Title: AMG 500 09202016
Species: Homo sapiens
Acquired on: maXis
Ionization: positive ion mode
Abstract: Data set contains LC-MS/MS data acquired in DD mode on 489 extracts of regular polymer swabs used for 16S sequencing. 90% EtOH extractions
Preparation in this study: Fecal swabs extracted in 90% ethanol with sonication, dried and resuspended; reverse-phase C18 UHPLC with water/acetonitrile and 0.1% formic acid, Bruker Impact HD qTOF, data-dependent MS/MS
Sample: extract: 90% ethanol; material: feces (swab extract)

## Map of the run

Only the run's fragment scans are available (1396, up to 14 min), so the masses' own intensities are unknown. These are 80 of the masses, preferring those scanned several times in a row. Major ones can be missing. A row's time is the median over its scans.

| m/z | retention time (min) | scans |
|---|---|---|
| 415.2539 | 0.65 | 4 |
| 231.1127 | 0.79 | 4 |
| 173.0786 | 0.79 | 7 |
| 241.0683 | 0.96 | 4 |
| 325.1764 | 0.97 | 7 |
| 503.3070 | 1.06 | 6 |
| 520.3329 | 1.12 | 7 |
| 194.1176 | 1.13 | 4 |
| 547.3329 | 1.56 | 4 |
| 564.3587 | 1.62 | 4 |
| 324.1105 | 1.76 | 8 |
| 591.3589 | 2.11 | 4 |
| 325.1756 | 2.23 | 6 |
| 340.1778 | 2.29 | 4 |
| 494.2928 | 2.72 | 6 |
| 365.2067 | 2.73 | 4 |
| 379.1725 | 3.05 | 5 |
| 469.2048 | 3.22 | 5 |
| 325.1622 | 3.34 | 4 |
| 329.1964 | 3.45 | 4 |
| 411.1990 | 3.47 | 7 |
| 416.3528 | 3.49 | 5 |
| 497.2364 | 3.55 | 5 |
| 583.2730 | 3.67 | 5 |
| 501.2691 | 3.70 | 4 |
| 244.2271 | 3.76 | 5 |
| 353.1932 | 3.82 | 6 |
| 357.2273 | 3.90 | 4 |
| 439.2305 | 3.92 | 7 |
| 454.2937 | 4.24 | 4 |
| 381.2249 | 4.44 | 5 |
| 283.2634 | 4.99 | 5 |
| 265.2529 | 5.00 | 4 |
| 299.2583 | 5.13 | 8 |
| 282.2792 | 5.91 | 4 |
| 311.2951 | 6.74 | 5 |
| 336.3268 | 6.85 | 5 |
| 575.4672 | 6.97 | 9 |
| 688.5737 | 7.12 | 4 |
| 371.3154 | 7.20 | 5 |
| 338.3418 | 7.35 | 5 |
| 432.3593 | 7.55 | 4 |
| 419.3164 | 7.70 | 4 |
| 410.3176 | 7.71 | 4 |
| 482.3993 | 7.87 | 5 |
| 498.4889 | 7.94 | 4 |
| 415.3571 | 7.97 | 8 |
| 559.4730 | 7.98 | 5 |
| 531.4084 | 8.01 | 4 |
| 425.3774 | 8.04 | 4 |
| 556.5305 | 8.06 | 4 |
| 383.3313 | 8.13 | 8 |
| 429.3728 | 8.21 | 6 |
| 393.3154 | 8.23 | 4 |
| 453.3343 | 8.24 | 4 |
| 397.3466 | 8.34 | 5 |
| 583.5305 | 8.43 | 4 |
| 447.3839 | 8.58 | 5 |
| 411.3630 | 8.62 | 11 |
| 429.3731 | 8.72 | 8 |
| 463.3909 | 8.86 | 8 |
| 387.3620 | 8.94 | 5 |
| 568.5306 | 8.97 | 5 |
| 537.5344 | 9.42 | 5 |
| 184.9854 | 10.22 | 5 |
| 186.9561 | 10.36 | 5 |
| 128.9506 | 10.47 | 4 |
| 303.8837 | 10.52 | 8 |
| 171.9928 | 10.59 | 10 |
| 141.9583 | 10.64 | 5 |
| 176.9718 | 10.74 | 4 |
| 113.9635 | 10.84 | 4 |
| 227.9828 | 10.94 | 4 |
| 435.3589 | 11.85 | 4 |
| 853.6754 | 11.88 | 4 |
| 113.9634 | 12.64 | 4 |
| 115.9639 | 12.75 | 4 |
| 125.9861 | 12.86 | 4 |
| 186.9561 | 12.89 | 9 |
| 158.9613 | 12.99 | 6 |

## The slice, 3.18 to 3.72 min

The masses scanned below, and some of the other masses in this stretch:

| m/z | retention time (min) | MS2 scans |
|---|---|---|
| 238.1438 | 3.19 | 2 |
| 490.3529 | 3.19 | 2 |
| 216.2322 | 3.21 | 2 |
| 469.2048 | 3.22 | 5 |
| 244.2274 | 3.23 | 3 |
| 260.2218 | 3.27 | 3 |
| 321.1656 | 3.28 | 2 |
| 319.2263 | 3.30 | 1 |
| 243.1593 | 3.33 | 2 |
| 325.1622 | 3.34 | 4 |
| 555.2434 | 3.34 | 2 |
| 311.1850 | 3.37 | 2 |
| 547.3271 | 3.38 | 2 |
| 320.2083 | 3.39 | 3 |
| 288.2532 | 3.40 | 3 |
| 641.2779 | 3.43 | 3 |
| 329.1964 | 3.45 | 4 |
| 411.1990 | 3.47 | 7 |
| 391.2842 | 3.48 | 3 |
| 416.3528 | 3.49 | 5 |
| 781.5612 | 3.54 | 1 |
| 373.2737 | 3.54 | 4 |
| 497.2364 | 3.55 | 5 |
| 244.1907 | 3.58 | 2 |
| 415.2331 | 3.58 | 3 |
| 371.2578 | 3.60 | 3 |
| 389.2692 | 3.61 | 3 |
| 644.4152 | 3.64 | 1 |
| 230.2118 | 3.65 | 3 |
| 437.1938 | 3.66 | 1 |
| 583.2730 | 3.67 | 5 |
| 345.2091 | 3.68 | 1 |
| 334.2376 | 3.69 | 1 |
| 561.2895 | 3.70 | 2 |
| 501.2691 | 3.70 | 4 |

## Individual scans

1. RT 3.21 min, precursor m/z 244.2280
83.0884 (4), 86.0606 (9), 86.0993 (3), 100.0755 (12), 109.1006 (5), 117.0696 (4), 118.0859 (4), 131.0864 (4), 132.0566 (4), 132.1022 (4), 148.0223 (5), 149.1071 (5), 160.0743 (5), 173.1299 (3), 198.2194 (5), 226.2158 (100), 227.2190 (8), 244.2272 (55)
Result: Ion C14H30NO2+, likely [M+H]+ of C14H29NO2; structure open. (p = 0.92).
Peak formulas, by exact mass: 86.0606: C4H8NO+; 100.0755: C5H10NO+; 109.1006: C8H13+; 118.0859: C5H12NO2+; 132.1022: C6H14NO2+; 226.2158: C14H28NO+; 244.2272: C14H30NO2+ precursor

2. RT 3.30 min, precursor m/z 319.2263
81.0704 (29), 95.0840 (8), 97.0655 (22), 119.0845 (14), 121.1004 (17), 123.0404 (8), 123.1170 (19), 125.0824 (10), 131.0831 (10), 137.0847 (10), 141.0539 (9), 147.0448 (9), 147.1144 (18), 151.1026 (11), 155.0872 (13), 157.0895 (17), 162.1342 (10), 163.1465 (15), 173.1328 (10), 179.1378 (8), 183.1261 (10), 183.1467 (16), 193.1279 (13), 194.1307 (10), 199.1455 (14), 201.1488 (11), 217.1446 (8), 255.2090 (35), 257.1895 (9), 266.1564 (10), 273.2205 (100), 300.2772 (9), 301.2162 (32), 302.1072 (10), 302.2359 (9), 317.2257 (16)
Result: Ion formula C20H31O3+; adduct and structure open. (p = 0.99).
Peak formulas, by exact mass: 81.0704: C6H9+; 97.0655: C6H9O+; 119.0845: C9H11+; 121.1004: C9H13+; 123.1170: C9H15+; 141.0539: C7H9O3+; 147.0448: C9H7O2+; 173.1328: C13H17+; 194.1307: C12H18O2+•; 201.1488: C11H21O3+; 255.2090: C19H27+; 257.1895: C18H25O+; 273.2205: C19H29O+; 301.2162: C20H29O2+

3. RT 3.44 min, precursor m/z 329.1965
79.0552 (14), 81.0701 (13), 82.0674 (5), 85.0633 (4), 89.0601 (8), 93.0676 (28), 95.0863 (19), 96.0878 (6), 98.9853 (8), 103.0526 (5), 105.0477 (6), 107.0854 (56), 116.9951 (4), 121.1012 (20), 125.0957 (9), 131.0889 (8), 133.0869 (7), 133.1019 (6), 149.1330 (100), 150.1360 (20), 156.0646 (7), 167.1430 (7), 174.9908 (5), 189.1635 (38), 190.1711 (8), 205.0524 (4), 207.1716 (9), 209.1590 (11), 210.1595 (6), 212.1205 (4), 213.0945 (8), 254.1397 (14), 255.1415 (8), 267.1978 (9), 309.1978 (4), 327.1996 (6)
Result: Ion C17H29O6+, likely [M+H]+ of C17H28O6; structure open. (p = 0.90).
Peak formulas, by exact mass: 79.0552: C6H7+; 81.0701: C6H9+; 89.0601: C4H9O2+; 95.0863: C7H11+; 107.0854: C8H11+; 121.1012: C9H13+; 125.0957: C8H13O+; 133.1019: C10H13+; 149.1330: C11H17+; 167.1430: C11H19O+; 189.1635: C14H21+

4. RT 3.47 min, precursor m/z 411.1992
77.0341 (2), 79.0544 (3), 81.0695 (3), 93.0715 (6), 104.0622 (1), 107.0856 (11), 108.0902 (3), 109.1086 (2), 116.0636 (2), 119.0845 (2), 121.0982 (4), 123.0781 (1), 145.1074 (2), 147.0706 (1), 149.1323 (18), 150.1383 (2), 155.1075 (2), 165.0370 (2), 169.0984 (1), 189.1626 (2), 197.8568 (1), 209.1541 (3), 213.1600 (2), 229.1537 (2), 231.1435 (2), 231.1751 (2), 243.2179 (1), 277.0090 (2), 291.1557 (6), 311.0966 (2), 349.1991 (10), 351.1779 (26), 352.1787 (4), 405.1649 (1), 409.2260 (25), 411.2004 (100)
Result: Ion C19H32NaO8+, likely [M+Na]+ of C19H32O8; structure open. (p = 0.94). Class: Carboxylic acids and derivatives.
Peak formulas, by exact mass: 79.0544: C6H7+; 81.0695: C6H9+; 107.0856: C8H11+; 119.0845: C9H11+; 123.0781: C6H12NaO+; 149.1323: C11H17+; 189.1626: C14H21+; 209.1541: C13H21O2+; 231.1751: C16H23O+; 291.1557: C15H24NaO4+; 349.1991: C18H30NaO5+; 351.1779: C17H28NaO6+; 411.2004: C19H32NaO8+ precursor

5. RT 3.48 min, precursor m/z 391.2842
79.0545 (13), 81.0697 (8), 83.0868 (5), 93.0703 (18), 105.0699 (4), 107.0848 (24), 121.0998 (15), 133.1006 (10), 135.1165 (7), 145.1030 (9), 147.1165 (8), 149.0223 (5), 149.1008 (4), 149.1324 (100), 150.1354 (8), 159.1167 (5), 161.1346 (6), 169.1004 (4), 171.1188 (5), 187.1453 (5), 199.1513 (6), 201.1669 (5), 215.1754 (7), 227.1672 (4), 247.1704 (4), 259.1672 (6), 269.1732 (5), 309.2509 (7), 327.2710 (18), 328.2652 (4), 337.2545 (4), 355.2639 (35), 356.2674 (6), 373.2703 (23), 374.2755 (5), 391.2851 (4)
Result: Ion formula C24H39O4+; adduct and structure open. (p = 1.00). Class: Steroids and steroid derivatives.
Peak formulas, by exact mass: 79.0545: C6H7+; 81.0697: C6H9+; 93.0703: C7H9+; 105.0699: C8H9+; 107.0848: C8H11+; 133.1006: C10H13+; 135.1165: C10H15+; 147.1165: C11H15+; 149.0223: C8H5O3+; 149.1324: C11H17+; 159.1167: C12H15+; 169.1004: C13H13+; 247.1704: C16H23O2+; 259.1672: C17H23O2+; 269.1732: C15H25O4+; 355.2639: C24H35O2+; 391.2851: C24H39O4+ precursor

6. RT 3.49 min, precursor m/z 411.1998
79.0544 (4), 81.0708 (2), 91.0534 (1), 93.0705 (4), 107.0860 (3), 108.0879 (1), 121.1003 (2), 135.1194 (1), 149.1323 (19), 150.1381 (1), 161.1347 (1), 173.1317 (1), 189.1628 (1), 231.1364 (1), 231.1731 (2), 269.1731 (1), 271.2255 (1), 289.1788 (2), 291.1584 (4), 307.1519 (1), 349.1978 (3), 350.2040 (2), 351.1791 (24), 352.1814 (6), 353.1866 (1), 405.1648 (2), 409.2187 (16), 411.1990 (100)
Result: Ion C19H32NaO8+, likely [M+Na]+ of C19H32O8; structure open. (p = 0.97). Class: Carboxylic acids and derivatives.
Peak formulas, by exact mass: 79.0544: C6H7+; 81.0708: C6H9+; 93.0705: C7H9+; 107.0860: C8H11+; 121.1003: C9H13+; 149.1323: C11H17+; 173.1317: C13H17+; 189.1628: C14H21+; 291.1584: C17H23O4+; 349.1978: C18H30NaO5+; 411.1990: C19H32NaO8+ precursor

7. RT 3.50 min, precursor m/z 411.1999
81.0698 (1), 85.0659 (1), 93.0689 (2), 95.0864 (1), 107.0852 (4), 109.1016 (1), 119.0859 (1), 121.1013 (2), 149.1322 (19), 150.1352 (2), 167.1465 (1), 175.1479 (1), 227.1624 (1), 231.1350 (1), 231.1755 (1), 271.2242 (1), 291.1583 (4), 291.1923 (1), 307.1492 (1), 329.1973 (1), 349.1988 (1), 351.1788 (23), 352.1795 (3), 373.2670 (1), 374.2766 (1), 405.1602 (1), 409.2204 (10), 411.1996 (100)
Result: Ion C19H32NaO8+, likely [M+Na]+ of C19H32O8; structure open. (p = 0.98).
Peak formulas, by exact mass: 81.0698: C6H9+; 93.0689: C7H9+; 95.0864: C7H11+; 107.0852: C8H11+; 109.1016: C8H13+; 119.0859: C9H11+; 121.1013: C9H13+; 149.1322: C11H17+; 231.1350: C13H20NaO2+; 231.1755: C16H23O+; 291.1583: C17H23O4+; 329.1973: C17H29O6+; 349.1988: C18H30NaO5+; 411.1996: C19H32NaO8+ precursor

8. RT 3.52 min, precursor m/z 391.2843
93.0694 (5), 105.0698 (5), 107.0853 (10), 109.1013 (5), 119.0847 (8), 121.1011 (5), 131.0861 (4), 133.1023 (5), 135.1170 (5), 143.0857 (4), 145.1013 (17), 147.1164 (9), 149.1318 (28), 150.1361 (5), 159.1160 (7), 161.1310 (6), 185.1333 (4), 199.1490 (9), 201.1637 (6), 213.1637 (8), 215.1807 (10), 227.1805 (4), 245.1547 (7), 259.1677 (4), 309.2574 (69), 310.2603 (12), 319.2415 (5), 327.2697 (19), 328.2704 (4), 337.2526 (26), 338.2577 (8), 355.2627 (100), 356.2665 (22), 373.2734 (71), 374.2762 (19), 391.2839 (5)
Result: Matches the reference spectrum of 12-Ketolithocholic acid. Formula C24H38O4, ion [M+H]+, structure CC(CCC(=O)O)C1CCC2C3CCC4CC(O)CCC4(C)C3CC(=O)C12C.
Peak formulas, by exact mass: 93.0694: C7H9+; 105.0698: C8H9+; 107.0853: C8H11+; 109.1013: C8H13+; 119.0847: C9H11+; 121.1011: C9H13+; 131.0861: C10H11+; 135.1170: C10H15+; 145.1013: C11H13+; 147.1164: C11H15+; 149.1318: C11H17+; 159.1160: C12H15+; 185.1333: C14H17+; 199.1490: C15H19+; 201.1637: C15H21+; 213.1637: C16H21+; 227.1805: C17H23+; 245.1547: C16H21O2+; 259.1677: C17H23O2+; 309.2574: C23H33+; 319.2415: C24H31+; 327.2697: C23H35O+; 337.2526: C24H33O+; 355.2627: C24H35O2+; 373.2734: C24H37O3+; 391.2839: C24H39O4+ precursor

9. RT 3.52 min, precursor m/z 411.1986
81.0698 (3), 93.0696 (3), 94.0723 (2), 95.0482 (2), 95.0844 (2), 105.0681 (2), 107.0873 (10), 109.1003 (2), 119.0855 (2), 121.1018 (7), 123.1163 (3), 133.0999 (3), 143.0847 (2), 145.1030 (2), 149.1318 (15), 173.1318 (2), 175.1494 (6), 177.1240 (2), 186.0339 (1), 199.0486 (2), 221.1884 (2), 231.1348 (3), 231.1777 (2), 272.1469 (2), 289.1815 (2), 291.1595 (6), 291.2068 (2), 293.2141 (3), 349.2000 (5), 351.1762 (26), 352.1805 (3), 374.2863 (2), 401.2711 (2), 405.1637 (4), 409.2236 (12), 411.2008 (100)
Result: Ion C19H32NaO8+, likely [M+Na]+ of C19H32O8; structure open. (p = 0.91). Class: Carboxylic acids and derivatives.
Peak formulas, by exact mass: 81.0698: C6H9+; 93.0696: C7H9+; 95.0482: C6H7O+; 95.0844: C7H11+; 109.1003: C8H13+; 119.0855: C9H11+; 121.1018: C9H13+; 123.1163: C9H15+; 133.0999: C10H13+; 143.0847: C11H11+; 149.1318: C11H17+; 173.1318: C13H17+; 177.1240: C10H18NaO+; 231.1348: C13H20NaO2+; 291.1595: C17H23O4+; 349.2000: C18H30NaO5+; 351.1762: C17H28NaO6+; 411.2008: C19H32NaO8+ precursor

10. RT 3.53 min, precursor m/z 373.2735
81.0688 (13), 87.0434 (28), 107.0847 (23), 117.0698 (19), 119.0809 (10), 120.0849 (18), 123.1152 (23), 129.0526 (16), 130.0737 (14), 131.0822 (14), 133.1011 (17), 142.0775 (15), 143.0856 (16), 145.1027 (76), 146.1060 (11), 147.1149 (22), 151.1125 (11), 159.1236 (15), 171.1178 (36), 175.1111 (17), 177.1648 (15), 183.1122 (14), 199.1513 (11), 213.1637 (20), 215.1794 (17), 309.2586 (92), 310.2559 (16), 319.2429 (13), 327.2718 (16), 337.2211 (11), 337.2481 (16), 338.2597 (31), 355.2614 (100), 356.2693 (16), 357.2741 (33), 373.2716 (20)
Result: Elutes with scan 8, and the two masses fit one molecule, C24H38O4, as [M+H]+ there and [M+H-H2O]+ here. The ion is then C24H37O3+.
Peak formulas, by exact mass: 81.0688: C6H9+; 87.0434: C4H7O2+; 107.0847: C8H11+; 117.0698: C9H9+; 133.1011: C10H13+; 142.0775: C11H10+•; 143.0856: C11H11+; 151.1125: C10H15O+; 175.1111: C12H15O+; 213.1637: C16H21+; 215.1794: C16H23+; 309.2586: C23H33+; 319.2429: C24H31+; 338.2597: C24H34O+•; 355.2614: C24H35O2+; 356.2693: C24H36O2+•; 373.2716: C24H37O3+ precursor
Chance of each structure for C24H36O3 [M+H]+: CC(C=CC(=O)O)C1CCC2C3CCC4CCCCC4(C)C3CC(=O)C12C, p=0.20; other, p=0.80

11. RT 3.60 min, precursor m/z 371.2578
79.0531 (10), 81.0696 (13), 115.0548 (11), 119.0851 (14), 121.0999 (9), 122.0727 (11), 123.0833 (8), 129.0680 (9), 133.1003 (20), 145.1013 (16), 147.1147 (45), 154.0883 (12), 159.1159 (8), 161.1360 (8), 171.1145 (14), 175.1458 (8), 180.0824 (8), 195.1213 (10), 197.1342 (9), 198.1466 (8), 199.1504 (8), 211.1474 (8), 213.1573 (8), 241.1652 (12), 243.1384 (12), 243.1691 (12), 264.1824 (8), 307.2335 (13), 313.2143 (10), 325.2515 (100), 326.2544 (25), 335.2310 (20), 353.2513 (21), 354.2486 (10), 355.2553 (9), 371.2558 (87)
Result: Ion formula C24H35O3+; adduct and structure open. (p = 1.00).
Peak formulas, by exact mass: 79.0531: C6H7+; 81.0696: C6H9+; 115.0548: C9H7+; 119.0851: C9H11+; 121.0999: C9H13+; 122.0727: C8H10O+•; 133.1003: C10H13+; 145.1013: C11H13+; 159.1159: C12H15+; 211.1474: C16H19+; 243.1384: C16H19O2+; 313.2143: C21H29O2+; 325.2515: C23H33O+; 371.2558: C24H35O3+ precursor

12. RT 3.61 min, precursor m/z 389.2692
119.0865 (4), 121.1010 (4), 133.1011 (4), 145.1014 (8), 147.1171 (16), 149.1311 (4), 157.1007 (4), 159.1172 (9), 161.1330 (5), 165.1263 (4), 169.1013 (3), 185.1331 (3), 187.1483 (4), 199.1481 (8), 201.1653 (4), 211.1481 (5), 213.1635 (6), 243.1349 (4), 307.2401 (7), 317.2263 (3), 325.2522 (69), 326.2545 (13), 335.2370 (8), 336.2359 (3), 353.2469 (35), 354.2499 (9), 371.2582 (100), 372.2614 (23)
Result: Ion formula C24H37O4+; adduct and structure open. (p = 1.00). Class: Steroids and steroid derivatives.
Peak formulas, by exact mass: 121.1010: C9H13+; 145.1014: C11H13+; 147.1171: C11H15+; 159.1172: C12H15+; 161.1330: C12H17+; 199.1481: C15H19+; 211.1481: C16H19+; 213.1635: C16H21+; 307.2401: C23H31+; 325.2522: C23H33O+; 335.2370: C24H31O+; 353.2469: C24H33O2+; 371.2582: C24H35O3+

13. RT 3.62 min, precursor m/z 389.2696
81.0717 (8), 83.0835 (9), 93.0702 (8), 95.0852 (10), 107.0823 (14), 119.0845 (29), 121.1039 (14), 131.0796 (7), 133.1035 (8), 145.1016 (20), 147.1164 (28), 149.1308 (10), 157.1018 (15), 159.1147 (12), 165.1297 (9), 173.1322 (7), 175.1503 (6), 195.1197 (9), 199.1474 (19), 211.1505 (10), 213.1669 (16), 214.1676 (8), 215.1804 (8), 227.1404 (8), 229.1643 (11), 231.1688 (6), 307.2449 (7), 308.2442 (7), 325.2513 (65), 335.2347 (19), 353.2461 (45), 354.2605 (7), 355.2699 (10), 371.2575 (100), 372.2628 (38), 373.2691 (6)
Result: Ion C24H37O4+, likely [M+H]+ of C24H36O4; structure open. (p = 0.80). Class: Steroids and steroid derivatives.
Peak formulas, by exact mass: 93.0702: C7H9+; 95.0852: C7H11+; 119.0845: C9H11+; 145.1016: C11H13+; 147.1164: C11H15+; 157.1018: C12H13+; 173.1322: C13H17+; 199.1474: C15H19+; 215.1804: C16H23+; 325.2513: C23H33O+; 335.2347: C24H31O+; 353.2461: C24H33O2+; 371.2575: C24H35O3+
Chance of each structure for C24H36O4 [M+H]+: 3,12-Diketocholanic acid, CC(CCC(=O)O)C1CCC2C3CCC4CC(=O)CCC4(C)C3CC(=O)C12C, p=0.32; 7,12-Dioxo-5beta-cholan-24-oic acid, CC(CCC(=O)O)C1CCC2C3C(=O)CC4CCCCC4(C)C3CC(=O)C12C, p=0.05; other, p=0.63

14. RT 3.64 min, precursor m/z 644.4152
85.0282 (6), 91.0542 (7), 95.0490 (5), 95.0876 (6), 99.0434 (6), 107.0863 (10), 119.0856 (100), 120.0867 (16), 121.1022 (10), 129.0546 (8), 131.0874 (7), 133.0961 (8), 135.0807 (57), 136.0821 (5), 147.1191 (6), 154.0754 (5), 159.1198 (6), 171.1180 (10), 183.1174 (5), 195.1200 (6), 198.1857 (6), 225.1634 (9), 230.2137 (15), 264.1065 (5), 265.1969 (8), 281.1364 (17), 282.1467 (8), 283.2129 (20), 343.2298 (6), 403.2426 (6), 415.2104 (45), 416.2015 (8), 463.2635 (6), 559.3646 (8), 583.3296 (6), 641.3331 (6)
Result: Small ions: 135.0807 C9H11O+, 133.0961 C5H13N2O2+, 119.0856 C9H11+, 107.0863 C8H11+, 91.0542 C7H7+, 85.0282 C4H5O2+.

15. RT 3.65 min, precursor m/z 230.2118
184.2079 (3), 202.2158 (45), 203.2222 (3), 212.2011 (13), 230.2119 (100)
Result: Ion C13H28NO2+, likely [M+H]+ of C13H27NO2; structure open. (p = 0.98).
Peak formulas, by exact mass: 202.2158: C12H28NO+; 212.2011: C13H26NO+; 230.2119: C13H28NO2+ precursor

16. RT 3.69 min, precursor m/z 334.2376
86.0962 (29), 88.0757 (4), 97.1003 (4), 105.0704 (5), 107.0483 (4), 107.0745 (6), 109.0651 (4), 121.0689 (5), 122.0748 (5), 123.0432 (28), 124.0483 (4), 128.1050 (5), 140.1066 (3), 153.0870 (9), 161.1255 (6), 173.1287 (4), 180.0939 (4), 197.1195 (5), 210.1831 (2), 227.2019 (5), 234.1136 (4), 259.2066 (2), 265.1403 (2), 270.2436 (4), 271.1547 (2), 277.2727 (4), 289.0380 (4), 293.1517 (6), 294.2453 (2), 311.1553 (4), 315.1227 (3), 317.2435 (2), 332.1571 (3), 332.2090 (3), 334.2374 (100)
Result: Ion formula C20H32NO3+; adduct and structure open. (p = 0.90).
Peak formulas, by exact mass: 86.0962: C5H12N+; 88.0757: C4H10NO+; 97.1003: C7H13+; 105.0704: C8H9+; 107.0483: C7H7O+; 109.0651: C7H9O+; 123.0432: C7H7O2+; 140.1066: C8H14NO+; 180.0939: C14H12+•; 234.1136: C13H16NO3+; 259.2066: C18H27O+; 334.2374: C20H32NO3+ precursor

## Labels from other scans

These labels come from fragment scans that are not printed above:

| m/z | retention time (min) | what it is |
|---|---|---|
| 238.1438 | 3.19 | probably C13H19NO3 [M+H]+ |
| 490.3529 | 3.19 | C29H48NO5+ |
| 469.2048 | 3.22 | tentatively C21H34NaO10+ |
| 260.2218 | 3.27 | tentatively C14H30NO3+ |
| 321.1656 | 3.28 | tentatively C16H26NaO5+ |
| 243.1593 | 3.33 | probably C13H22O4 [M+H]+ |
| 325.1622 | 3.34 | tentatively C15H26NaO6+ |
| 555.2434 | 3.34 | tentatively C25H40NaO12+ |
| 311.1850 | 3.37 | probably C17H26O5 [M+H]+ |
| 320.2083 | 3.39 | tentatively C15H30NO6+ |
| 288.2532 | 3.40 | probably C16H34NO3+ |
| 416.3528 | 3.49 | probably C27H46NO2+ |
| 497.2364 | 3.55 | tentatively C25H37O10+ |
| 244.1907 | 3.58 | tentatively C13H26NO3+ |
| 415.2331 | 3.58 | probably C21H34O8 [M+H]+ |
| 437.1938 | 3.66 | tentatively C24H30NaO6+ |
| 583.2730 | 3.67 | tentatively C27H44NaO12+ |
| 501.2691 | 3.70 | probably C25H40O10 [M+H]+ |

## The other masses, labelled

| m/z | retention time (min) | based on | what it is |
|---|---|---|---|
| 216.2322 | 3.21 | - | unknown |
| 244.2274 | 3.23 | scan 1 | probably C14H29NO2 [M+H]+ |
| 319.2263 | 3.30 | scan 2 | C20H31O3+ |
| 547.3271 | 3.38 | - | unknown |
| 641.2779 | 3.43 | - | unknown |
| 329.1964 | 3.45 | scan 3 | probably C17H28O6 [M+H]+ |
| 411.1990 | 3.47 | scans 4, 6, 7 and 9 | probably C19H32O8 [M+Na]+ |
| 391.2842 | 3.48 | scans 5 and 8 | putatively 12-Ketolithocholic acid, C24H38O4 [M+H]+ |
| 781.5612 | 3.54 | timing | probably [2M+H]+ of the molecule that gives 391.2842 (putatively 12-Ketolithocholic acid) |
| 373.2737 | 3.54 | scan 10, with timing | probably [M+H-H2O]+ of the molecule that gives 391.2842 (putatively 12-Ketolithocholic acid) |
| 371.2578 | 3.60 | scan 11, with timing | probably [M+H-H2O]+ of the molecule that gives 389.2692 (C24H36O4) |
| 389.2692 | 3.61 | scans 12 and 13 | probably C24H36O4 [M+H]+ |
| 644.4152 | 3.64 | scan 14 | unknown |
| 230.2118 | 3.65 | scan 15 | probably C13H27NO2 [M+H]+ |
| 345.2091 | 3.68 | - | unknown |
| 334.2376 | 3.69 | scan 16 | C20H32NO3+ |
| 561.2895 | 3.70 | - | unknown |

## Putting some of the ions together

- At 3.48 min, 3 masses probably come from one molecule, putatively 12-Ketolithocholic acid (C24H38O4): 391.2842 [M+H]+, 373.2737 [M+H-H2O]+ and 781.5612 [2M+H]+.
- At 3.61 min, 2 masses probably come from one molecule, C24H36O4: 389.2692 [M+H]+ and 371.2578 [M+H-H2O]+.